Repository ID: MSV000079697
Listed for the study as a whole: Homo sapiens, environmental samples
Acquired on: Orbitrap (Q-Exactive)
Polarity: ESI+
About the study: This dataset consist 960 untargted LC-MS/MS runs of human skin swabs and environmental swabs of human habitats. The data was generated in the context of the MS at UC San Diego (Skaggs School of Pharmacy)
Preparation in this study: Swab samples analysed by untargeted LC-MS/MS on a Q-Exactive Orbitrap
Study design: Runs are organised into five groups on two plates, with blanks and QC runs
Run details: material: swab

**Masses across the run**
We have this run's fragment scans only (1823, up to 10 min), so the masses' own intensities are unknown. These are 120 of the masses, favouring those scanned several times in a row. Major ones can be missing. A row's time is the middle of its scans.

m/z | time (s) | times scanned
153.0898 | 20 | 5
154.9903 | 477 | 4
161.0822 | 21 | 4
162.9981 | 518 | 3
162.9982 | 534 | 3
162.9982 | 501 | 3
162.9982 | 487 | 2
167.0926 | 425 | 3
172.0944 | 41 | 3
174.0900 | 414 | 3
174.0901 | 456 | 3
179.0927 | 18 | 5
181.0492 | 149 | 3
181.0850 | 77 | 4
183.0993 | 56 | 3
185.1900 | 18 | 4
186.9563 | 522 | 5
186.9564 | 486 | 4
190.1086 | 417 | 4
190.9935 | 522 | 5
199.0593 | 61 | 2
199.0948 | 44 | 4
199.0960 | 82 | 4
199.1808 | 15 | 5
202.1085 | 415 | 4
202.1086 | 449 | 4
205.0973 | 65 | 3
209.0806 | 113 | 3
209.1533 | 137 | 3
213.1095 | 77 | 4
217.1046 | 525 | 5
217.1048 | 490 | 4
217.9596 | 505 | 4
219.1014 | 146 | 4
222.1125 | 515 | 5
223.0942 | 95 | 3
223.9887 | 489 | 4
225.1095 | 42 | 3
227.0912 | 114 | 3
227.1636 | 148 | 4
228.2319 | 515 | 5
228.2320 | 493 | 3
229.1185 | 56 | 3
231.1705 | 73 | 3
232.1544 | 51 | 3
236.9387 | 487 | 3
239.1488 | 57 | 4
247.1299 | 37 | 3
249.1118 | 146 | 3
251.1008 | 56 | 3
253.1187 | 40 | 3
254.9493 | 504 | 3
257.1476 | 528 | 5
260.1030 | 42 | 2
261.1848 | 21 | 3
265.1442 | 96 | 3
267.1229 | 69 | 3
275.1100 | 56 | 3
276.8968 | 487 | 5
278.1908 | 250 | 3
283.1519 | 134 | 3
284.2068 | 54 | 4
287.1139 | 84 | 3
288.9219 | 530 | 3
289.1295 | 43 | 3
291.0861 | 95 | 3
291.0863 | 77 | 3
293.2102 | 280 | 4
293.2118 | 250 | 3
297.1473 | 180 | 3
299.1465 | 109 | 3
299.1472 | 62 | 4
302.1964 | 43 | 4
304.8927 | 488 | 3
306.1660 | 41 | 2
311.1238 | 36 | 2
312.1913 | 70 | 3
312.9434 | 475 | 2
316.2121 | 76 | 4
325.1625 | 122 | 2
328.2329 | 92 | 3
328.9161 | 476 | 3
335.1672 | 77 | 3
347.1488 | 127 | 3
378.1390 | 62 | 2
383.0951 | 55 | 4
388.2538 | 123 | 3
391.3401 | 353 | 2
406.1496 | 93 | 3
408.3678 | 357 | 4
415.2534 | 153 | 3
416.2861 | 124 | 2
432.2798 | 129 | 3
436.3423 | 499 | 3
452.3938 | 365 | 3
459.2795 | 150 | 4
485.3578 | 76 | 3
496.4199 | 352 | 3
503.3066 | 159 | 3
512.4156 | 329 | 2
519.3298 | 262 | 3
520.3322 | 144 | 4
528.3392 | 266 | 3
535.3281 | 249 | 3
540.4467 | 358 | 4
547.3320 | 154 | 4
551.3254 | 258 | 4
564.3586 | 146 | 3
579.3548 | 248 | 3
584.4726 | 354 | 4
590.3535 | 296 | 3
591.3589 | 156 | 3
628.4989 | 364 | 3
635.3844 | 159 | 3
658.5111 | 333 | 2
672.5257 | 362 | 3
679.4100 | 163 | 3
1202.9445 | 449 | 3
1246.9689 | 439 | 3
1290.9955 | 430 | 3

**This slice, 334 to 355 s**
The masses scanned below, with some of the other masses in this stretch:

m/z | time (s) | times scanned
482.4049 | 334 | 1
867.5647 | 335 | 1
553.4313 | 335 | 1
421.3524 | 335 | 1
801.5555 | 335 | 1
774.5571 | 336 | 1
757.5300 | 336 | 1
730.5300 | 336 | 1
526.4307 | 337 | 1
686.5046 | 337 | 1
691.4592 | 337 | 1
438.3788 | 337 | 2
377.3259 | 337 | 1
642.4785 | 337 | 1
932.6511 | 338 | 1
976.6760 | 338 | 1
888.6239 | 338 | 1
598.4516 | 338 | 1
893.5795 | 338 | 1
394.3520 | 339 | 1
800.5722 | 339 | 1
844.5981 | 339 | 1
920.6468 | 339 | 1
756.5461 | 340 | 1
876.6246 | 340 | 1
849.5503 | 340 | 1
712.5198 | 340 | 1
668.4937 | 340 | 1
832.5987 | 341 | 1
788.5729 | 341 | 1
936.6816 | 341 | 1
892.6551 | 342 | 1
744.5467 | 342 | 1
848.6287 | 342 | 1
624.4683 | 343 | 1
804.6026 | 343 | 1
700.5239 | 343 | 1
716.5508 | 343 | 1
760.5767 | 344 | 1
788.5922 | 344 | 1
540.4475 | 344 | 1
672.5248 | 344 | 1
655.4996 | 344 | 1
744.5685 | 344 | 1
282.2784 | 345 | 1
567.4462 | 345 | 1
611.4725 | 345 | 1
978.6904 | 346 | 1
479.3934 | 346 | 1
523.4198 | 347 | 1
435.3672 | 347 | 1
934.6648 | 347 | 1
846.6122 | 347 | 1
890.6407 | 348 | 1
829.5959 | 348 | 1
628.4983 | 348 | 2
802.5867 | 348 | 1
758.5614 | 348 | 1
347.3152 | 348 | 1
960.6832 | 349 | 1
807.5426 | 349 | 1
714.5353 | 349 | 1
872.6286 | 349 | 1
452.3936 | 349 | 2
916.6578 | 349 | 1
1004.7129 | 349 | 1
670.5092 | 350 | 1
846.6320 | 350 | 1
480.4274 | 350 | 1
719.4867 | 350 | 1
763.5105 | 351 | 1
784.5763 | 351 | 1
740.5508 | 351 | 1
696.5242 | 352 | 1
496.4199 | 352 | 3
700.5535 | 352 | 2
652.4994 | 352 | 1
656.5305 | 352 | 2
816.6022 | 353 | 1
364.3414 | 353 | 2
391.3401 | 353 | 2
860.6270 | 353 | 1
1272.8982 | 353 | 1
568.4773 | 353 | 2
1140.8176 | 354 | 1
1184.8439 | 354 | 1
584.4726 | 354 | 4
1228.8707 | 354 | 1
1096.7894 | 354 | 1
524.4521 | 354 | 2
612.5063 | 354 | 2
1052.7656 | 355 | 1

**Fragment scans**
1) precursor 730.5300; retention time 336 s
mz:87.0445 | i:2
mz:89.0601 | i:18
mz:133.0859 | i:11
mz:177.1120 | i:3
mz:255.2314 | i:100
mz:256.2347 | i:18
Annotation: Likely CCCCCCCCCCCCCC(=O)OCCOCCOCCOCCOCCOCCOCCOCCOCCOCCOCCO or a close isomer (C36H72O13, [M+NH4]+). Confidence 0.74. Class: Fatty Acyls.
Assigned peaks:
  255.2314 C16H31O2+
  89.0601 C4H9O2+

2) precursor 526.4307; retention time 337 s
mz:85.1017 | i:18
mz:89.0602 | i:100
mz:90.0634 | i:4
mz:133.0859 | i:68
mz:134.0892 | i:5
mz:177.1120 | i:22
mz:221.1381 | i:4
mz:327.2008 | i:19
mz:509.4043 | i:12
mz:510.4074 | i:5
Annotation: Ion C27H60NO8+, likely [M+NH4]+ of C27H56O8; structure open. Confidence 0.96. Class: Organooxygen compounds.
Assigned peaks:
  509.4043 C27H57O8+ (NH3 lost)
  327.2008 C14H31O8+
  85.1017 C6H13+
Possible structures for C27H56O8 [M+NH4]+ (probability):
  0.19 CCCCCCCCCCCCCOCCOCCOCCOCCOCCOCCOCCO
  0.10 CCCCCCCCCCCC(C)OCCOCCOCCOCCOCCOCCOCCO (in silico)
  0.71 something else

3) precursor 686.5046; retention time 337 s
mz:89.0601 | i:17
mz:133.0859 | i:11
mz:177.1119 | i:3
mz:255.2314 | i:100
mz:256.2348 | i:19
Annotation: [M+NH4]+ of C34H68O12; a weak lead is CCCCCCCCCCCCCC(=O)OCCOCCOCCOCCOCCOCCOCCOCCOCCOCCO or something close to it. Confidence 0.63. Class: Fatty Acyls.
Assigned peaks:
  255.2314 C16H31O2+
  89.0601 C4H9O2+

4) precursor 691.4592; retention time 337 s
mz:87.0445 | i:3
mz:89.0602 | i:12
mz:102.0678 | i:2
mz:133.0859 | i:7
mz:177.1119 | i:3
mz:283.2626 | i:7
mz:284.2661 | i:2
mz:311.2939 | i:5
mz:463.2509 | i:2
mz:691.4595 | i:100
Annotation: Comes out with scan 3, and the two masses fit one molecule, C34H68O12, as [M+NH4]+ there and [M+Na]+ here. So this ion is probably C34H68NaO12+.
Assigned peaks:
  691.4595 C34H68NaO12+ (precursor)
  463.2509 C20H40NaO10+
  311.2939 C20H39O2+
  283.2626 C18H35O2+
  177.1119 C8H17O4+
  89.0602 C4H9O2+
  87.0445 C4H7O2+

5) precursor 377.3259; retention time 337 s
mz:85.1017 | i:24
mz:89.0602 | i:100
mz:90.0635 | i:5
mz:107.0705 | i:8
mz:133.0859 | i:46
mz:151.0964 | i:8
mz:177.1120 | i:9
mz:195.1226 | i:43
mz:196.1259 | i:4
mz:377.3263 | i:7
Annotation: The ion is C21H45O5+. Confidence 1.00. Class: Organooxygen compounds.
Assigned peaks:
  377.3263 C21H45O5+ (precursor)
  195.1226 C8H19O5+
  151.0964 C6H15O4+
  107.0705 C4H11O3+
  85.1017 C6H13+

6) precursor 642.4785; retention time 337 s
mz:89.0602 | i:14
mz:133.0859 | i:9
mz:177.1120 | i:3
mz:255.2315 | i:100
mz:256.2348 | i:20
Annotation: [M+NH4]+ of C32H64O11; a weak lead is CCCCCCCCCCCCCC(=O)OCCOCCOCCOCCOCCOCCOCCOCCOCCO or something close to it. Confidence 0.69. Class: Fatty Acyls.
Assigned peaks:
  255.2315 C16H31O2+
  89.0602 C4H9O2+

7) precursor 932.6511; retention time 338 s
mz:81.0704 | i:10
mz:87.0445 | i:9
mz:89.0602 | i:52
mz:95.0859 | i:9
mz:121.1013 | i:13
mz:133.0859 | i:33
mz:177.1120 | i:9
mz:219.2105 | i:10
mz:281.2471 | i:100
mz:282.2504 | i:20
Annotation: Tentative composition C46H94NO17+. This ion alone may not settle the call. Confidence 0.86.
Assigned peaks:
  281.2471 C18H33O2+
  219.2105 C16H27+
  177.1120 C8H17O4+
  121.1013 C9H13+
  95.0859 C7H11+
  89.0602 C4H9O2+
  87.0445 C4H7O2+
  81.0704 C6H9+

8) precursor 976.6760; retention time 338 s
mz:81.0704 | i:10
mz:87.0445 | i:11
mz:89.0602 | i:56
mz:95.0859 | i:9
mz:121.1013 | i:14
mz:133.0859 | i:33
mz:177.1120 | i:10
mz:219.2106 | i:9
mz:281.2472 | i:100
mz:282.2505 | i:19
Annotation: Low-mass fragments fit 121.1013 C9H13+, 95.0859 C7H11+, 89.0602 C4H9O2+, 87.0445 C4H7O2+, 81.0704 C6H9+.

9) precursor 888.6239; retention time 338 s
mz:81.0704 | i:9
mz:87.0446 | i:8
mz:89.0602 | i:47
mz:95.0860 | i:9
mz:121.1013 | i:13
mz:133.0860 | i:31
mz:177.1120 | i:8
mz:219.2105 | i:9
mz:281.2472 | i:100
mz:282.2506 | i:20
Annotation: Tentative composition C44H90NO16+. This ion alone may not settle the call. Confidence 0.83.
Assigned peaks:
  281.2472 C18H33O2+
  219.2105 C16H27+
  177.1120 C8H17O4+
  121.1013 C9H13+
  95.0860 C7H11+
  89.0602 C4H9O2+
  87.0446 C4H7O2+
  81.0704 C6H9+

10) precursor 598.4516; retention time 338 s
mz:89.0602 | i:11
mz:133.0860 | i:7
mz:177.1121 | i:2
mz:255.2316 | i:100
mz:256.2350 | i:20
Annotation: Likely CCCCCCCCCCCCCC(=O)OCCOCCOCCOCCOCCOCCOCCOCCO or a close isomer (C30H60O10, [M+NH4]+). Confidence 0.74. Class: Fatty Acyls.
Assigned peaks:
  255.2316 C16H31O2+
  89.0602 C4H9O2+

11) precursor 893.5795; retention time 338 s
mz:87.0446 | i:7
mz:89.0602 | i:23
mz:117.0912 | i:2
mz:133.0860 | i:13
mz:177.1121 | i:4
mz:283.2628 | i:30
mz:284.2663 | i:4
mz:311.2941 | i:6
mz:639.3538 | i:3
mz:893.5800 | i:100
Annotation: Low-mass fragments fit 89.0602 C4H9O2+, 87.0446 C4H7O2+.

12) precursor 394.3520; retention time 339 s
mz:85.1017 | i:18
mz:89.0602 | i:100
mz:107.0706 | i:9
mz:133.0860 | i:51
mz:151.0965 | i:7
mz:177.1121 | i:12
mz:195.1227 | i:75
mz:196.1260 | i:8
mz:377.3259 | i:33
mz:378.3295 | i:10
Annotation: Ion C21H48NO5+, likely [M+NH4]+ of C21H44O5; structure open. Confidence 0.91. Class: Organooxygen compounds. This scan alone may not settle the call.
Assigned peaks:
  377.3259 C21H45O5+ (NH3 lost)
  195.1227 C8H19O5+
  151.0965 C6H15O4+
  107.0706 C4H11O3+
  85.1017 C6H13+
Possible structures for C21H44O5 [M+NH4]+ (probability):
  0.19 2-[2-[2-(2-tridecoxyethoxy)ethoxy]ethoxy]ethanol, CCCCCCCCCCCCCOCCOCCOCCOCCO
  0.81 something else

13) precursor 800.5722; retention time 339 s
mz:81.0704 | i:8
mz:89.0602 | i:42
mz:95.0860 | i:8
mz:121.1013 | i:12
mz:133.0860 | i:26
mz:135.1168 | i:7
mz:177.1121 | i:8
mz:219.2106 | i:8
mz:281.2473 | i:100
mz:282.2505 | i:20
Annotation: Ion C40H82NO14+, likely [M+NH4]+ of C40H78O14; structure open. Confidence 0.87. Class: Fatty Acyls.
Assigned peaks:
  281.2473 C18H33O2+
  219.2106 C16H27+
  177.1121 C8H17O4+
  135.1168 C10H15+
  121.1013 C9H13+
  95.0860 C7H11+
  89.0602 C4H9O2+
  81.0704 C6H9+
Possible structures for C40H78O14 [M+NH4]+ (probability):
  0.13 CCCCCCC=CCCCCCCCC(=O)OCCOCCOCCOCCOCCOCCOCCOCCOCCOCCOCCOCCO (in silico)
  0.04 CCCCCCC(O)CC=CCCCCCCCC(=O)OCCOCCOCCOCCOCCOCCOCCOCCOCCOCCOCCO (in silico)
  0.83 something else

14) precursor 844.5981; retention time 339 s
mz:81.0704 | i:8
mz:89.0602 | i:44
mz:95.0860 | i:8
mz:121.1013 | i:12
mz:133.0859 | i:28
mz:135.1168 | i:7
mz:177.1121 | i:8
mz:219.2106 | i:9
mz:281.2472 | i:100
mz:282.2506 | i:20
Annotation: Tentative composition C42H86NO15+. Confidence 0.69.
Assigned peaks:
  281.2472 C18H33O2+
  219.2106 C16H27+
  177.1121 C8H17O4+
  135.1168 C10H15+
  121.1013 C9H13+
  95.0860 C7H11+
  89.0602 C4H9O2+
  81.0704 C6H9+
Possible structures for C42H82O15 [M+NH4]+ (probability):
  0.13 CCCCCCC=CCCCCCCCC(=O)OCCOCCOCCOCCOCCOCCOCCOCCOCCOCCOCCOCCOCCO (in silico)
  0.87 something else

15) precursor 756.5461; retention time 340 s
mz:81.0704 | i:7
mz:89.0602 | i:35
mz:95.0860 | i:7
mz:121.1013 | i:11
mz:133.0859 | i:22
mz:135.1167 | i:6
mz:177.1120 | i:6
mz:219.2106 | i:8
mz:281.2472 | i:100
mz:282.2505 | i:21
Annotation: Ion C38H78NO13+, likely [M+NH4]+ of C38H74O13; structure open. Confidence 0.93.
Assigned peaks:
  281.2472 C18H33O2+
  219.2106 C16H27+
  177.1120 C8H17O4+
  135.1167 C10H15+
  121.1013 C9H13+
  95.0860 C7H11+
  89.0602 C4H9O2+
  81.0704 C6H9+
Possible structures for C38H74O13 [M+NH4]+ (probability):
  0.10 CCCCCCC=CCCCCCCCC(=O)OCCOCCOCCOCCOCCOCCOCCOCCOCCOCCOCCO (in silico)
  0.03 CCCCCCC(O)CC=CCCCCCCCC(=O)OCCOCCOCCOCCOCCOCCOCCOCCOCCOCCO (in silico)
  0.87 something else

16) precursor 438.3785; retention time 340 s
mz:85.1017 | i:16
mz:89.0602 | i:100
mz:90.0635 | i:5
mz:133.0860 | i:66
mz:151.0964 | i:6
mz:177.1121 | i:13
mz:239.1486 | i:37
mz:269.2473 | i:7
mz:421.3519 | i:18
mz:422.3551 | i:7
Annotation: Ion C23H52NO6+, likely [M+NH4]+ of C23H48O6; structure open. Confidence 0.99. Class: Organooxygen compounds.
Assigned peaks:
  421.3519 C23H49O6+ (NH3 lost)
  239.1486 C10H23O6+
  151.0964 C6H15O4+
  85.1017 C6H13+

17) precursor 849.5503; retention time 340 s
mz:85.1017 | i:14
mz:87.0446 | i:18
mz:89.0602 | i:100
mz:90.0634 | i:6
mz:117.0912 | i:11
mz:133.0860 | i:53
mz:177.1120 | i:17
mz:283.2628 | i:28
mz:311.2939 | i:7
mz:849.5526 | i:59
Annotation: Low-mass fragments fit 89.0602 C4H9O2+, 87.0446 C4H7O2+, 85.1017 C6H13+.

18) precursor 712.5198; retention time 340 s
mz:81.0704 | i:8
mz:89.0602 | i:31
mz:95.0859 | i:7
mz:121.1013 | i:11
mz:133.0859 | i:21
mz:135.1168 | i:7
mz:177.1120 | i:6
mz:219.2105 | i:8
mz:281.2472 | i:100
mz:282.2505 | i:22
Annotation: Ion C36H74NO12+, likely [M+NH4]+ of C36H70O12; structure open. Confidence 0.93. Class: Fatty Acyls.
Assigned peaks:
  281.2472 C18H33O2+
  219.2105 C16H27+
  177.1120 C8H17O4+
  135.1168 C10H15+
  121.1013 C9H13+
  95.0859 C7H11+
  89.0602 C4H9O2+
  81.0704 C6H9+
Possible structures for C36H70O12 [M+NH4]+ (probability):
  0.07 CCCCCCC(O)CC=CCCCCCCCC(=O)OCCOCCOCCOCCOCCOCCOCCOCCOCCO (in silico)
  0.03 CCCCCCC=CCCCCCCCC(=O)OCCOCCOCCOCCOCCOCCOCCOCCOCCOCCO (in silico)
  0.90 something else

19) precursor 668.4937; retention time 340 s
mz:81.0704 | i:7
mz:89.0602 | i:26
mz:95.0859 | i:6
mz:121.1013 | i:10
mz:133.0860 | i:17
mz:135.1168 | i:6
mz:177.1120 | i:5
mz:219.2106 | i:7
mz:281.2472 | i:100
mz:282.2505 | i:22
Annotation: Ion C34H70NO11+, likely [M+NH4]+ of C34H66O11; structure open. Confidence 0.78.
Assigned peaks:
  281.2472 C18H33O2+
  219.2106 C16H27+
  177.1120 C8H17O4+
  135.1168 C10H15+
  121.1013 C9H13+
  95.0859 C7H11+
  89.0602 C4H9O2+
  81.0704 C6H9+
Possible structures for C34H66O11 [M+NH4]+ (probability):
  0.20 CCCCCCC=CCCCCCCCC(=O)OCCOCCOCCOCCOCCOCCOCCOCCOCCO (in silico)
  0.80 something else

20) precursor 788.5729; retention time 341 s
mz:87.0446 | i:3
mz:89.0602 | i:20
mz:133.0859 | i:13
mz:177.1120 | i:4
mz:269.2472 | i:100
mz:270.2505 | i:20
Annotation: Tentative composition C39H82NO14+. Confidence 0.51.
Assigned peaks:
  269.2472 C17H33O2+
  177.1120 C8H17O4+
  89.0602 C4H9O2+
Possible structures for C39H78O14 [M+NH4]+ (probability):
  0.47 CCCCCCCCCCCCCCC(=O)OCCOCCOCCOCCOCCOCCOCCOCCOCCOCCOCCOCCO
  0.53 something else

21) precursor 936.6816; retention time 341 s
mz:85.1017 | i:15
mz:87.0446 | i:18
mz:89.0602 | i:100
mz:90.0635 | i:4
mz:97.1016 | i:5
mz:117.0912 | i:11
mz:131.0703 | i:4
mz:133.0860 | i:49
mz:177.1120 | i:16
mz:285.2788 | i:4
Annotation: [M+NH4]+ of C46H94O17; a weak lead is CCCCCCCCCCCCCCOCCOCCOCCOCCOCCOCCOCCOCCOCCOCCOCCOCCOCCOCCOCCOCCO or something close to it. Confidence 0.52. Class: Organooxygen compounds.
Assigned peaks:
  285.2788 C18H37O2+
  177.1120 C8H17O4+
  131.0703 C6H11O3+
  117.0912 C6H13O2+
  97.1016 C7H13+
  89.0602 C4H9O2+
  87.0446 C4H7O2+
  85.1017 C6H13+
Possible structures for C46H94O17 [M+NH4]+ (probability):
  0.41 CCCCCCCCCCCCCCOCCOCCOCCOCCOCCOCCOCCOCCOCCOCCOCCOCCOCCOCCOCCOCCO
  0.59 something else

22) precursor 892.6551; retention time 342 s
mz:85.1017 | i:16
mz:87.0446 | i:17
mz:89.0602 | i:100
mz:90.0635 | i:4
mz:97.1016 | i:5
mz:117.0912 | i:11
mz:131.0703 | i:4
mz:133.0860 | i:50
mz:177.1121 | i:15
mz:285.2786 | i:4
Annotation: [M+NH4]+ of C44H90O16; a weak lead is CCCCCCCCCCCCCCOCCOCCOCCOCCOCCOCCOCCOCCOCCOCCOCCOCCOCCOCCOCCO or something close to it. Confidence 0.52.
Assigned peaks:
  285.2786 C18H37O2+
  177.1121 C8H17O4+
  131.0703 C6H11O3+
  117.0912 C6H13O2+
  97.1016 C7H13+
  89.0602 C4H9O2+
  87.0446 C4H7O2+
  85.1017 C6H13+
Possible structures for C44H90O16 [M+NH4]+ (probability):
  0.33 CCCCCCCCCCCCCCOCCOCCOCCOCCOCCOCCOCCOCCOCCOCCOCCOCCOCCOCCOCCO
  0.67 something else

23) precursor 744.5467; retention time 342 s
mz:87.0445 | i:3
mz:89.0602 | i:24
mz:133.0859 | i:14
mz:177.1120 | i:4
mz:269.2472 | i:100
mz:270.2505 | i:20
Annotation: Ion C37H78NO13+, likely [M+NH4]+ of C37H74O13; structure open. Confidence 0.89.
Assigned peaks:
  269.2472 C17H33O2+
  177.1120 C8H17O4+
  89.0602 C4H9O2+
Possible structures for C37H74O13 [M+NH4]+ (probability):
  0.19 CCCCCCCCCCCCCCC(=O)OCCOCCOCCOCCOCCOCCOCCOCCOCCOCCOCCO (in silico)
  0.81 something else

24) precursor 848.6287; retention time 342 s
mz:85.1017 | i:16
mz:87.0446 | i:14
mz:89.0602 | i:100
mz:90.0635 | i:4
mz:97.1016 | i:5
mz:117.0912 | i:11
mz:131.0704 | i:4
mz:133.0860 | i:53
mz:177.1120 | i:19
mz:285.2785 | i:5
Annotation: Ion C42H90NO15+, likely [M+NH4]+ of C42H86O15; structure open. Confidence 0.78. Class: Organooxygen compounds.
Assigned peaks:
  285.2785 C18H37O2+
  177.1120 C8H17O4+
  131.0704 C6H11O3+
  117.0912 C6H13O2+
  97.1016 C7H13+
  89.0602 C4H9O2+
  87.0446 C4H7O2+
  85.1017 C6H13+
Possible structures for C42H86O15 [M+NH4]+ (probability):
  0.47 CCCCCCCCCCCCCCOCCOCCOCCOCCOCCOCCOCCOCCOCCOCCOCCOCCOCCOCCO
  0.53 something else

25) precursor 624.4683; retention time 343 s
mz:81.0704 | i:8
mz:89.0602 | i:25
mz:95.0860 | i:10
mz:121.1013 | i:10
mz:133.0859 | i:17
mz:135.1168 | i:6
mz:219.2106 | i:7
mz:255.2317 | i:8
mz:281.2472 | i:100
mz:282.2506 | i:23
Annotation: Ion C32H66NO10+, likely [M+NH4]+ of C32H62O10; structure open. Confidence 0.80.
Assigned peaks:
  281.2472 C18H33O2+
  255.2317 C16H31O2+
  219.2106 C16H27+
  135.1168 C10H15+
  121.1013 C9H13+
  95.0860 C7H11+
  89.0602 C4H9O2+
  81.0704 C6H9+
Possible structures for C32H62O10 [M+NH4]+ (probability):
  0.20 CCCCCCC=CCCCCCCCC(=O)OCCOCCOCCOCCOCCOCCOCCOCCO (in silico)
  0.80 something else

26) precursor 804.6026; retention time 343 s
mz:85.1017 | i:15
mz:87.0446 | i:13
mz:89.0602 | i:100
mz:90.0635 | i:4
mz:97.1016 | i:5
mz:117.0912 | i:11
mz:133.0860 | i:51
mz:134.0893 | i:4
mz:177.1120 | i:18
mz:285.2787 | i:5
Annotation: Ion C40H86NO14+, likely [M+NH4]+ of C40H82O14; structure open. Confidence 0.93. Class: Organooxygen compounds.
Assigned peaks:
  285.2787 C18H37O2+
  177.1120 C8H17O4+
  117.0912 C6H13O2+
  97.1016 C7H13+
  89.0602 C4H9O2+
  87.0446 C4H7O2+
  85.1017 C6H13+
Possible structures for C40H82O14 [M+NH4]+ (probability):
  0.49 CCCCCCCCCCCCCCOCCOCCOCCOCCOCCOCCOCCOCCOCCOCCOCCOCCOCCO
  0.51 something else

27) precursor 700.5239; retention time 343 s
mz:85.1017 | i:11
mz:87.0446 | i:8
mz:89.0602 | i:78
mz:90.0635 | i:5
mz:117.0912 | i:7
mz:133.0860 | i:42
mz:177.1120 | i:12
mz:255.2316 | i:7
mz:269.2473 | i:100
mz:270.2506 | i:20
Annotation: Ion C35H74NO12+, likely [M+NH4]+ of C35H70O12; structure open. Confidence 0.89. Class: Fatty Acyls.
Assigned peaks:
  269.2473 C17H33O2+
  255.2316 C16H31O2+
  177.1120 C8H17O4+
  117.0912 C6H13O2+
  89.0602 C4H9O2+
  87.0446 C4H7O2+
  85.1017 C6H13+
Possible structures for C35H70O12 [M+NH4]+ (probability):
  0.16 CCCCCCCCCCCCCCC(=O)OCCOCCOCCOCCOCCOCCOCCOCCOCCOCCO (in silico)
  0.03 CC(C)CCCCCCCCCCCC(=O)OCCOCCOCCOCCOCCOCCOCCOCCOCCOCCO (in silico)
  0.81 something else

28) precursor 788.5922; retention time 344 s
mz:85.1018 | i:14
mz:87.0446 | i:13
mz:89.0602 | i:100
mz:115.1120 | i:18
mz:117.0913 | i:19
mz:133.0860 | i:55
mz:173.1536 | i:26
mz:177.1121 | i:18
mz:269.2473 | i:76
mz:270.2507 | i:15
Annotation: Low-mass fragments fit 117.0913 C6H13O2+, 89.0602 C4H9O2+, 87.0446 C4H7O2+, 85.1018 C6H13+.

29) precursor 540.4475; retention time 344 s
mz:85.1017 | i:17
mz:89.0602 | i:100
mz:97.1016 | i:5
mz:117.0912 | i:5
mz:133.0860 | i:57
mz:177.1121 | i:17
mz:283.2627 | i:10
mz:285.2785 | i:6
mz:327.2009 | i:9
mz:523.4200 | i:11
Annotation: [M+NH4]+ of C28H58O8; a weak lead is CCCCCCCCCCCCCCOCCOCCOCCOCCOCCOCCOCCO or something close to it. Confidence 0.53. Class: Organooxygen compounds.
Assigned peaks:
  523.4200 C28H59O8+ (NH3 lost)
  327.2009 C14H31O8+
  285.2785 C18H37O2+
  283.2627 C18H35O2+
  117.0912 C6H13O2+
  97.1016 C7H13+
  85.1017 C6H13+

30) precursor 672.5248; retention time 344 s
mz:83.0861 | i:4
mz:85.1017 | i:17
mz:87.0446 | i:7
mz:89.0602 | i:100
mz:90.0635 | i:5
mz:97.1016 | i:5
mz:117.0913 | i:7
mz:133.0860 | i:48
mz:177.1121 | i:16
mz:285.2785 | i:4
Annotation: Ion C34H74NO11+, likely [M+NH4]+ of C34H70O11; structure open. Confidence 0.98. Class: Organooxygen compounds.
Assigned peaks:
  285.2785 C18H37O2+
  177.1121 C8H17O4+
  117.0913 C6H13O2+
  97.1016 C7H13+
  89.0602 C4H9O2+
  87.0446 C4H7O2+
  85.1017 C6H13+
  83.0861 C6H11+
Possible structures for C34H70O11 [M+NH4]+ (probability):
  0.50 CCCCCCCCCCCCCCOCCOCCOCCOCCOCCOCCOCCOCCOCCOCCO
  0.50 something else

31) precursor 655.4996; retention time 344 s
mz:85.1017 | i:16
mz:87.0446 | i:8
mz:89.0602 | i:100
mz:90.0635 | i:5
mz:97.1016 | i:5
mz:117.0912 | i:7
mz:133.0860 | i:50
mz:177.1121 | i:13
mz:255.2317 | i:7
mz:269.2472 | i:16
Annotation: Elutes with scan 30, and the two masses fit one molecule, C34H70O11, as [M+NH4]+ there and [M+H]+ here. That would make the ion C34H71O11+.
Assigned peaks:
  269.2472 C17H33O2+
  255.2317 C16H31O2+
  177.1121 C8H17O4+
  117.0912 C6H13O2+
  97.1016 C7H13+
  89.0602 C4H9O2+
  87.0446 C4H7O2+
  85.1017 C6H13+

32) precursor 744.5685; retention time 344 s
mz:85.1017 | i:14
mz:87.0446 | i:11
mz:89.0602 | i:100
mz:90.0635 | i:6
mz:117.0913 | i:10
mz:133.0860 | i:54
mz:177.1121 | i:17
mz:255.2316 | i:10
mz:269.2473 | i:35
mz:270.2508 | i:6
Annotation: Low-mass fragments fit 89.0602 C4H9O2+, 87.0446 C4H7O2+, 85.1017 C6H13+.

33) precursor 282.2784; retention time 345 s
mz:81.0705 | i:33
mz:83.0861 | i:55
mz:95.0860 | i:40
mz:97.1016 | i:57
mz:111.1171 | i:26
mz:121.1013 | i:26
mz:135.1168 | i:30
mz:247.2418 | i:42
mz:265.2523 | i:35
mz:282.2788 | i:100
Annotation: A weak lead: FA 18:1 amide, C18H35NO, [M+H]+. Confidence 0.64.
Assigned peaks:
  282.2788 C18H36NO+ (precursor)
  265.2523 C18H33O+ (NH3 lost)
  247.2418 C18H31+ (H2O + NH3 lost)
  135.1168 C10H15+
  121.1013 C9H13+
  111.1171 C8H15+
  97.1016 C7H13+
  95.0860 C7H11+
  83.0861 C6H11+
  81.0705 C6H9+

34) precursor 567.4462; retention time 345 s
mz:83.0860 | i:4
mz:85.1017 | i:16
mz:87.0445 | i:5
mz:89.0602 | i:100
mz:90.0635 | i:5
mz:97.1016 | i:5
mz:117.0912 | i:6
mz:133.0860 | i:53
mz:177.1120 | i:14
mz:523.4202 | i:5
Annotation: [M+H]+ of C30H62O9; a weak lead is CCCCCCCCCCCCCCOCCOCCOCCOCCOCCOCCOCCOCCO or something close to it. Confidence 0.50. Class: Organooxygen compounds.
Assigned peaks:
  523.4202 C28H59O8+ (C2H4O lost)
  177.1120 C8H17O4+
  117.0912 C6H13O2+
  97.1016 C7H13+
  89.0602 C4H9O2+
  87.0445 C4H7O2+
  85.1017 C6H13+

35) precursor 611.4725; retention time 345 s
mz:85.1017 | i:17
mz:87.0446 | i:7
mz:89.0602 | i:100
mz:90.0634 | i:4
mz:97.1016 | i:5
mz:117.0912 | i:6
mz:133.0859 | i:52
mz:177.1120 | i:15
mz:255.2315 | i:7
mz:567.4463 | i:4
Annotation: Tentative composition C32H67O10+. This ion alone may not settle the call. Confidence 0.76.
Assigned peaks:
  567.4463 C30H63O9+ (C2H4O lost)
  255.2315 C16H31O2+
  177.1120 C8H17O4+
  117.0912 C6H13O2+
  97.1016 C7H13+
  89.0602 C4H9O2+
  87.0446 C4H7O2+
  85.1017 C6H13+

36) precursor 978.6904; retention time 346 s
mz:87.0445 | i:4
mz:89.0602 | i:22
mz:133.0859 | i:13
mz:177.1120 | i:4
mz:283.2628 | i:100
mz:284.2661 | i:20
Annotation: Ion C48H100NO18+, likely [M+NH4]+ of C48H96O18; structure open. Confidence 0.92.
Assigned peaks:
  283.2628 C18H35O2+
  89.0602 C4H9O2+
  87.0445 C4H7O2+
Possible structures for C48H96O18 [M+NH4]+ (probability):
  0.22 CCCCCCCCCCCCCCCC(=O)OCCOCCOCCOCCOCCOCCOCCOCCOCCOCCOCCOCCOCCOCCOCCOCCO (in silico)
  0.78 something else

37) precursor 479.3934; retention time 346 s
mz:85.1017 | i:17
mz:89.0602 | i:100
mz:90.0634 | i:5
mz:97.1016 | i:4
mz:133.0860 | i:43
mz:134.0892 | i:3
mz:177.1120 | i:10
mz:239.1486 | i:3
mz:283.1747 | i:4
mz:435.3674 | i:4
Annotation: [M+H]+ of C26H54O7; a weak lead is 3,6,9,12,15,18-Hexaoxadotriacontan-1-ol, CCCCCCCCCCCCCCOCCOCCOCCOCCOCCOCCO or something close to it. Confidence 0.57. Class: Organooxygen compounds.
Assigned peaks:
  435.3674 C24H51O6+ (C2H4O lost)
  97.1016 C7H13+
  85.1017 C6H13+

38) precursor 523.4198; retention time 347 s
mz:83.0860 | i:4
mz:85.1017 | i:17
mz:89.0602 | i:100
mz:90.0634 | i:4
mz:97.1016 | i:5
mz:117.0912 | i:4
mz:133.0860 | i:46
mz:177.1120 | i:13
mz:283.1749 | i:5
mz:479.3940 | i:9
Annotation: Comes out with scan 29, and the two masses fit one molecule, C28H58O8, as [M+NH4]+ there and [M+H]+ here. The ion is then C28H59O8+.
Assigned peaks:
  479.3940 C26H55O7+ (C2H4O lost)
  283.1749 C12H27O7+
  97.1016 C7H13+
  85.1017 C6H13+
Possible structures for C28H58O8 [M+H]+ (probability):
  0.47 CCCCCCCCCCCCCCOCCOCCOCCOCCOCCOCCOCCO
  0.53 something else

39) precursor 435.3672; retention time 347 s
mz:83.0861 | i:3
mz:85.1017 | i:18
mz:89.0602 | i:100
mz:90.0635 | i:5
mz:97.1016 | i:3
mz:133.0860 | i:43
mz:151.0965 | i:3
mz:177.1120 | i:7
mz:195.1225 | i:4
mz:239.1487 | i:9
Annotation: The ion is C24H51O6+. Confidence 1.00. Class: Organooxygen compounds.
Assigned peaks:
  239.1487 C10H23O6+
  85.1017 C6H13+

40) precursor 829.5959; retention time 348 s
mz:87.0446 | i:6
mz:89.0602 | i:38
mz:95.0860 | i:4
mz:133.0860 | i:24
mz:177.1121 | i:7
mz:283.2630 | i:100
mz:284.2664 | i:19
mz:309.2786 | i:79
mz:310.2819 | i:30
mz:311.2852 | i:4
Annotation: Low-mass fragments fit 89.0602 C4H9O2+, 87.0446 C4H7O2+.

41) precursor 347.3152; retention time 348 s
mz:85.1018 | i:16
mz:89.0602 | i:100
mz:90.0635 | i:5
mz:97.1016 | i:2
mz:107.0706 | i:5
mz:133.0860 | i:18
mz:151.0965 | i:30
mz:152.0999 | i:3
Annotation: The ion is C20H43O4+. Confidence 1.00. Class: Organooxygen compounds.
Assigned peaks:
  151.0965 C6H15O4+
  107.0706 C4H11O3+
  85.1018 C6H13+

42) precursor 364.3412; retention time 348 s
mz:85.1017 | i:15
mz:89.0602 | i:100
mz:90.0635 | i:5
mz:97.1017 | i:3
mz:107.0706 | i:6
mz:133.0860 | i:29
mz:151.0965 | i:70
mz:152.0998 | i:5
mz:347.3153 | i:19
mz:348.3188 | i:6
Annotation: [M+NH4]+ of C20H42O4; a weak lead is 2-[2-(2-tetradecoxyethoxy)ethoxy]ethanol, CCCCCCCCCCCCCCOCCOCCOCCO or something close to it. Confidence 0.61. Class: Organooxygen compounds.
Assigned peaks:
  347.3153 C20H43O4+ (NH3 lost)
  151.0965 C6H15O4+
  107.0706 C4H11O3+
  85.1017 C6H13+

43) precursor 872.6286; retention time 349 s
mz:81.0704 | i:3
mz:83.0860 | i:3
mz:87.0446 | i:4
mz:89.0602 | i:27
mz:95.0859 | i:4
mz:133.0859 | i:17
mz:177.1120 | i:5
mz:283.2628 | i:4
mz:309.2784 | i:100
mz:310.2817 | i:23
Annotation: Ion C44H90NO15+, likely [M+NH4]+ of C44H86O15; structure open. Confidence 0.92.
Assigned peaks:
  309.2784 C20H37O2+
  283.2628 C18H35O2+
  177.1120 C8H17O4+
  89.0602 C4H9O2+
  87.0446 C4H7O2+
Possible structures for C44H86O15 [M+NH4]+ (probability):
  0.20 CCCCCCCCC=CCCCCCCCC(=O)OCCOCCOCCOCCOCCOCCOCCOCCOCCOCCOCCOCCOCCO (in silico)
  0.80 something else

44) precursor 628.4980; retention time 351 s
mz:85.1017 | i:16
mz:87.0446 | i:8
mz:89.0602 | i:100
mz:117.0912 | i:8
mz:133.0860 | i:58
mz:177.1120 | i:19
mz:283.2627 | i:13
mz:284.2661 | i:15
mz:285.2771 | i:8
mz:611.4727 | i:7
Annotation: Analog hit: Polidocanol | CCCCCCCCCCCCOCCOCCOCCOCCOCCOCCOCCOCCOCCO | [M+NH4]+ | delta +28.0313 | +C2H4. Formula C32H66O10, [M+NH4]+. Suggests C2H4 more (chain two carbons longer, or two methyls). The scaffold is a hypothesis.
Assigned peaks:
  611.4727 C32H67O10+ (NH3 lost)
  177.1120 C8H17O4+
  117.0912 C6H13O2+
  89.0602 C4H9O2+
  87.0446 C4H7O2+
  85.1017 C6H13+

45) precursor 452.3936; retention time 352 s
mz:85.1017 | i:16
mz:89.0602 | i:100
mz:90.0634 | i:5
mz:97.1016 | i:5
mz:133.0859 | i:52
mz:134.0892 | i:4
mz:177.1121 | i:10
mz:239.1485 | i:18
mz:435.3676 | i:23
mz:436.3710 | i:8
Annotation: [M+NH4]+ of C24H50O6; a weak lead is CCCCCCCCCCCCCCOCCOCCOCCOCCOCCO or something close to it. Confidence 0.55. Class: Organooxygen compounds.
Assigned peaks:
  435.3676 C24H51O6+ (NH3 lost)
  239.1485 C10H23O6+
  97.1016 C7H13+
  85.1017 C6H13+

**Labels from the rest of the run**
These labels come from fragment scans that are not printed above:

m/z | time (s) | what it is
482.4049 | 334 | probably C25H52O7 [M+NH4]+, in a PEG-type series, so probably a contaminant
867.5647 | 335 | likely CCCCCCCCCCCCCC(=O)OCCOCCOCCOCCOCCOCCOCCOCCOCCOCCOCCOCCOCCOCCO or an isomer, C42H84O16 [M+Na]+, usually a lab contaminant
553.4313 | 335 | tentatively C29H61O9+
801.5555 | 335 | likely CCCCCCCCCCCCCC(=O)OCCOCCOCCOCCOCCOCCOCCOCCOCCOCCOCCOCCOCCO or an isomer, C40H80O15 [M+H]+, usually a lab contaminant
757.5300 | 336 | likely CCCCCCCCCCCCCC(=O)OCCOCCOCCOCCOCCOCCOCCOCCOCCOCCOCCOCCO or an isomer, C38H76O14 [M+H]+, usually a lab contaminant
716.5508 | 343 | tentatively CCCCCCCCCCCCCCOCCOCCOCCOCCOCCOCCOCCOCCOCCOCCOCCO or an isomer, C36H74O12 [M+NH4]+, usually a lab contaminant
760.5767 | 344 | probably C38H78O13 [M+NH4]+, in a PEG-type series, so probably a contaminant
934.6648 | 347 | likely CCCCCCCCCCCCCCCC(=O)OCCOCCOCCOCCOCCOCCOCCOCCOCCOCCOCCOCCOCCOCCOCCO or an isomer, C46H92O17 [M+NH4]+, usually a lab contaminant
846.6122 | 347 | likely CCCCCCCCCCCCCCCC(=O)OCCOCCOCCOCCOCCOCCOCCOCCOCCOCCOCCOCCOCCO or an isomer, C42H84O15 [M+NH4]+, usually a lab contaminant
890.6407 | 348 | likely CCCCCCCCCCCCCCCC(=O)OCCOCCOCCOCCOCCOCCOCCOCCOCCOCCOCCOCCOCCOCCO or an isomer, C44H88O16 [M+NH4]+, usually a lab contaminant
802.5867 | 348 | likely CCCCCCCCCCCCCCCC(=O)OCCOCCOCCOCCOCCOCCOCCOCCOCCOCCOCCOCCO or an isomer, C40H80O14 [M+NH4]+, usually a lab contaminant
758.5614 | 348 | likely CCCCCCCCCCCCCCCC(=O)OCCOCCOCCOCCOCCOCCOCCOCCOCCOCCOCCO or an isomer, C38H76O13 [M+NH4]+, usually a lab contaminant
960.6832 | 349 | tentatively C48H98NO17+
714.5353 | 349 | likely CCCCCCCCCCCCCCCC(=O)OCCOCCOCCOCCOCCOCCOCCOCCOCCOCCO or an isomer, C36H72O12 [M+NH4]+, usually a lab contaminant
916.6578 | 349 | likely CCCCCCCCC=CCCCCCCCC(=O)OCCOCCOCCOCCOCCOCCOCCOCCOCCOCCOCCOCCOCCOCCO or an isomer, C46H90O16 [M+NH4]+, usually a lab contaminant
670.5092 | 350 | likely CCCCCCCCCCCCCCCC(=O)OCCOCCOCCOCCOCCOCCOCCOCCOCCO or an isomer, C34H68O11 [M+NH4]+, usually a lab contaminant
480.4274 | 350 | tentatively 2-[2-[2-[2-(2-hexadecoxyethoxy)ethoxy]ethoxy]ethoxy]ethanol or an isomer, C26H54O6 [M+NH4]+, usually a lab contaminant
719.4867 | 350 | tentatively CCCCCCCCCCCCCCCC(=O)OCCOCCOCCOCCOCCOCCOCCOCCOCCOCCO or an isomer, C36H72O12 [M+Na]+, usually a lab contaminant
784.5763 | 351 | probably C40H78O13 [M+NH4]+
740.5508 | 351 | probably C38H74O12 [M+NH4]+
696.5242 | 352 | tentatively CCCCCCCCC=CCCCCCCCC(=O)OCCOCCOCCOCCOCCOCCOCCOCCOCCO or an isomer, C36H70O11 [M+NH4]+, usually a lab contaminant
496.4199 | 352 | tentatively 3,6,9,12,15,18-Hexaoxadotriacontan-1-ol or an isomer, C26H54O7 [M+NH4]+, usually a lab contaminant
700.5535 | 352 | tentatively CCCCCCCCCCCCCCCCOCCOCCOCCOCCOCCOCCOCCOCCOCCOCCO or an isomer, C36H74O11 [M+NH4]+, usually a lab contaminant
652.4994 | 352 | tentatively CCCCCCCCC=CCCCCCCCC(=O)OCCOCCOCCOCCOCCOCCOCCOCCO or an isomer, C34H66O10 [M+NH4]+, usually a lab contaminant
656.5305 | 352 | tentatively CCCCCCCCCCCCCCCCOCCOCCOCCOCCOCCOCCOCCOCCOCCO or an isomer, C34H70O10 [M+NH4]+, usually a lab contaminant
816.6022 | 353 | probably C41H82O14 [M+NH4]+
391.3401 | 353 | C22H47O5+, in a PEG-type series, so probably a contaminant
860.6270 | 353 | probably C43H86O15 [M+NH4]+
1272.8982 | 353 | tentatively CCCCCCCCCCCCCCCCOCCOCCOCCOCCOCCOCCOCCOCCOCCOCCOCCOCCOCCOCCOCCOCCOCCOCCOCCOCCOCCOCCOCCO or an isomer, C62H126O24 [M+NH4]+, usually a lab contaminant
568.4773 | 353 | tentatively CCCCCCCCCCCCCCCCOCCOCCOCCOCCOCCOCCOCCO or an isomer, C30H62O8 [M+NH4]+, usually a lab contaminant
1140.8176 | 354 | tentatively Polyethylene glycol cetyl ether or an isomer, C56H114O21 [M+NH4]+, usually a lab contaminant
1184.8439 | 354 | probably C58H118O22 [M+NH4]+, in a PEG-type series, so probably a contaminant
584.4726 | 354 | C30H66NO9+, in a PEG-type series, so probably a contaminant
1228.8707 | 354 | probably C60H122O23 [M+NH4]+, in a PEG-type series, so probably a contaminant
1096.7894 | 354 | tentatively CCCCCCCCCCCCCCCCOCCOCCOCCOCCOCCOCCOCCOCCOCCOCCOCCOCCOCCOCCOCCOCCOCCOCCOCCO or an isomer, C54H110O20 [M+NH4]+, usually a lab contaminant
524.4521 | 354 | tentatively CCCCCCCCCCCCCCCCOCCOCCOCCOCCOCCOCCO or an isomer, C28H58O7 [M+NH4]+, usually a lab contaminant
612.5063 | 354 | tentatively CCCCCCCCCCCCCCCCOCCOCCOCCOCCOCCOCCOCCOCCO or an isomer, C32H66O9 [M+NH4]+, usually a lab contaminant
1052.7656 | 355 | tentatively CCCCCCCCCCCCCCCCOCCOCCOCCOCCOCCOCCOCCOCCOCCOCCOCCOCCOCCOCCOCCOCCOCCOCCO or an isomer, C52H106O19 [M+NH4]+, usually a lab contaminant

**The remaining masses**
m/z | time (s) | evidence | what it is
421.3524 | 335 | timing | probably [M+H]+ of the molecule that gives 438.3788 (C23H48O6), in a PEG-type series, so probably a contaminant
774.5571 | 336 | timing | probably [M+NH4]+ of the molecule that gives 757.5300 (C38H76O14), usually a lab contaminant
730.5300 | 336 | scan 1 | likely CCCCCCCCCCCCCC(=O)OCCOCCOCCOCCOCCOCCOCCOCCOCCOCCOCCO or an isomer, C36H72O13 [M+NH4]+, usually a lab contaminant
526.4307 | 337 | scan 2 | probably C27H56O8 [M+NH4]+, in a PEG-type series, so probably a contaminant
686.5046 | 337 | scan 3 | tentatively CCCCCCCCCCCCCC(=O)OCCOCCOCCOCCOCCOCCOCCOCCOCCOCCO or an isomer, C34H68O12 [M+NH4]+, usually a lab contaminant
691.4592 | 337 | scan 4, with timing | probably [M+Na]+ of the molecule that gives 686.5046 (C34H68O12), usually a lab contaminant
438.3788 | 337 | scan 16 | probably C23H48O6 [M+NH4]+, in a PEG-type series, so probably a contaminant
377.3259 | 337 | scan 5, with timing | probably [M+H]+ of the molecule that gives 394.3520 (C21H44O5), in a PEG-type series, so probably a contaminant
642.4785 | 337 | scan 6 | tentatively CCCCCCCCCCCCCC(=O)OCCOCCOCCOCCOCCOCCOCCOCCOCCO or an isomer, C32H64O11 [M+NH4]+, usually a lab contaminant
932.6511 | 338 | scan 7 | tentatively C46H94NO17+, in a PEG-type series, so probably a contaminant
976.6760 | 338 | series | probably a PEG-type polymer or detergent, in a series 44.026 Da apart in neutral mass
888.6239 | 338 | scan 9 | tentatively C44H90NO16+, in a PEG-type series, so probably a contaminant
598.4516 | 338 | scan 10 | likely CCCCCCCCCCCCCC(=O)OCCOCCOCCOCCOCCOCCOCCOCCO or an isomer, C30H60O10 [M+NH4]+, usually a lab contaminant
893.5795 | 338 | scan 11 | unknown
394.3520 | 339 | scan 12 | probably C21H44O5 [M+NH4]+, in a PEG-type series, so probably a contaminant
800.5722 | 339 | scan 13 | probably C40H78O14 [M+NH4]+, in a PEG-type series, so probably a contaminant
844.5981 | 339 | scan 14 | tentatively C42H86NO15+, in a PEG-type series, so probably a contaminant
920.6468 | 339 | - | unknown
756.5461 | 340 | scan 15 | probably C38H74O13 [M+NH4]+, in a PEG-type series, so probably a contaminant
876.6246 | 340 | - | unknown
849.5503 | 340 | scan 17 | unknown
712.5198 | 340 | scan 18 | probably C36H70O12 [M+NH4]+, in a PEG-type series, so probably a contaminant
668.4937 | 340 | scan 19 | probably C34H66O11 [M+NH4]+, in a PEG-type series, so probably a contaminant
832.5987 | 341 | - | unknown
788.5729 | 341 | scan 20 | tentatively C39H82NO14+
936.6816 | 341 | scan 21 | tentatively CCCCCCCCCCCCCCOCCOCCOCCOCCOCCOCCOCCOCCOCCOCCOCCOCCOCCOCCOCCOCCO or an isomer, C46H94O17 [M+NH4]+, usually a lab contaminant
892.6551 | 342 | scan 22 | tentatively CCCCCCCCCCCCCCOCCOCCOCCOCCOCCOCCOCCOCCOCCOCCOCCOCCOCCOCCOCCO or an isomer, C44H90O16 [M+NH4]+, usually a lab contaminant
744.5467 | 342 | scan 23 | probably C37H74O13 [M+NH4]+
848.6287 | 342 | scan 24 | probably C42H86O15 [M+NH4]+, in a PEG-type series, so probably a contaminant
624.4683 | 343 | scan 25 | probably C32H62O10 [M+NH4]+, in a PEG-type series, so probably a contaminant
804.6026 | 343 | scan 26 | probably C40H82O14 [M+NH4]+, in a PEG-type series, so probably a contaminant
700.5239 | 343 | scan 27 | probably C35H70O12 [M+NH4]+
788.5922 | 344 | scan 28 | unknown
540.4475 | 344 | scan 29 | tentatively CCCCCCCCCCCCCCOCCOCCOCCOCCOCCOCCOCCO or an isomer, C28H58O8 [M+NH4]+, usually a lab contaminant
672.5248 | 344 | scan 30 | probably C34H70O11 [M+NH4]+, in a PEG-type series, so probably a contaminant
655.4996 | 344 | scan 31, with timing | probably [M+H]+ of the molecule that gives 672.5248 (C34H70O11), in a PEG-type series, so probably a contaminant
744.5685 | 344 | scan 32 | unknown
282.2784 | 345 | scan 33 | tentatively FA 18:1 amide, C18H35NO [M+H]+, usually a lab contaminant
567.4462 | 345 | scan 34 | tentatively CCCCCCCCCCCCCCOCCOCCOCCOCCOCCOCCOCCOCCO or an isomer, C30H62O9 [M+H]+, usually a lab contaminant
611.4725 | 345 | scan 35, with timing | probably [M+H]+ of the molecule that gives 628.4983 (C32H66O10), in a PEG-type series, so probably a contaminant
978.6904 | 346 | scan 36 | probably C48H96O18 [M+NH4]+, in a PEG-type series, so probably a contaminant
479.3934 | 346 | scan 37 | tentatively 3,6,9,12,15,18-Hexaoxadotriacontan-1-ol or an isomer, C26H54O7 [M+H]+, usually a lab contaminant
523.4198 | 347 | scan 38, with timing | probably [M+H]+ of the molecule that gives 540.4475 (tentatively CCCCCCCCCCCCCCOCCOCCOCCOCCOCCOCCOCCO or an isomer), usually a lab contaminant
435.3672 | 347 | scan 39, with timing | probably [M+H]+ of the molecule that gives 452.3936 (tentatively CCCCCCCCCCCCCCOCCOCCOCCOCCOCCO or an isomer), usually a lab contaminant
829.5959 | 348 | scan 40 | unknown
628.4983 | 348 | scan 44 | probably C32H66O10 [M+NH4]+, in a PEG-type series, so probably a contaminant
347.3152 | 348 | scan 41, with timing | probably [M+H]+ of the molecule that gives 364.3414 (tentatively 2-[2-(2-tetradecoxyethoxy)ethoxy]ethanol or an isomer), usually a lab contaminant
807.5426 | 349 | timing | probably [M+Na]+ of the molecule that gives 802.5867 (C40H80O14), usually a lab contaminant
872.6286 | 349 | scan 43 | probably C44H86O15 [M+NH4]+
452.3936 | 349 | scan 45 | tentatively CCCCCCCCCCCCCCOCCOCCOCCOCCOCCO or an isomer, C24H50O6 [M+NH4]+, usually a lab contaminant
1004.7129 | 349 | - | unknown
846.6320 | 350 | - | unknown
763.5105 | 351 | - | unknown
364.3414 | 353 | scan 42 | tentatively 2-[2-(2-tetradecoxyethoxy)ethoxy]ethanol or an isomer, C20H42O4 [M+NH4]+, usually a lab contaminant

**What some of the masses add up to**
- At 336 s, 2 masses probably come from one molecule, likely CCCCCCCCCCCCCC(=O)OCCOCCOCCOCCOCCOCCOCCOCCOCCOCCOCCOCCO or an isomer (C38H76O14), usually a lab contaminant: 757.5300 [M+H]+ and 774.5571 [M+NH4]+.
- At 337 s, 2 masses probably come from one molecule, tentatively CCCCCCCCCCCCCC(=O)OCCOCCOCCOCCOCCOCCOCCOCCOCCOCCO or an isomer (C34H68O12), usually a lab contaminant: 686.5046 [M+NH4]+ and 691.4592 [M+Na]+.
- At 337 s, 2 masses probably come from one molecule, C23H48O6, in a PEG-type series, so probably a contaminant: 438.3788 [M+NH4]+ and 421.3524 [M+H]+.
- At 339 s, 2 masses probably come from one molecule, C21H44O5, in a PEG-type series, so probably a contaminant: 394.3520 [M+NH4]+ and 377.3259 [M+H]+.
- At 344 s, 2 masses probably come from one molecule, tentatively CCCCCCCCCCCCCCOCCOCCOCCOCCOCCOCCOCCO or an isomer (C28H58O8), usually a lab contaminant: 540.4475 [M+NH4]+ and 523.4198 [M+H]+.
- At 344 s, 2 masses probably come from one molecule, C34H70O11, in a PEG-type series, so probably a contaminant: 672.5248 [M+NH4]+ and 655.4996 [M+H]+.
- At 348 s, 2 masses probably come from one molecule, C32H66O10, in a PEG-type series, so probably a contaminant: 628.4983 [M+NH4]+ and 611.4725 [M+H]+.
- At 348 s, 2 masses probably come from one molecule, likely CCCCCCCCCCCCCCCC(=O)OCCOCCOCCOCCOCCOCCOCCOCCOCCOCCOCCOCCO or an isomer (C40H80O14), usually a lab contaminant: 802.5867 [M+NH4]+ and 807.5426 [M+Na]+.
- At 349 s, 2 masses probably come from one molecule, tentatively CCCCCCCCCCCCCCOCCOCCOCCOCCOCCO or an isomer (C24H50O6), usually a lab contaminant: 452.3936 [M+NH4]+ and 435.3672 [M+H]+.
- At 353 s, 2 masses probably come from one molecule, tentatively 2-[2-(2-tetradecoxyethoxy)ethoxy]ethanol or an isomer (C20H42O4), usually a lab contaminant: 364.3414 [M+NH4]+ and 347.3152 [M+H]+.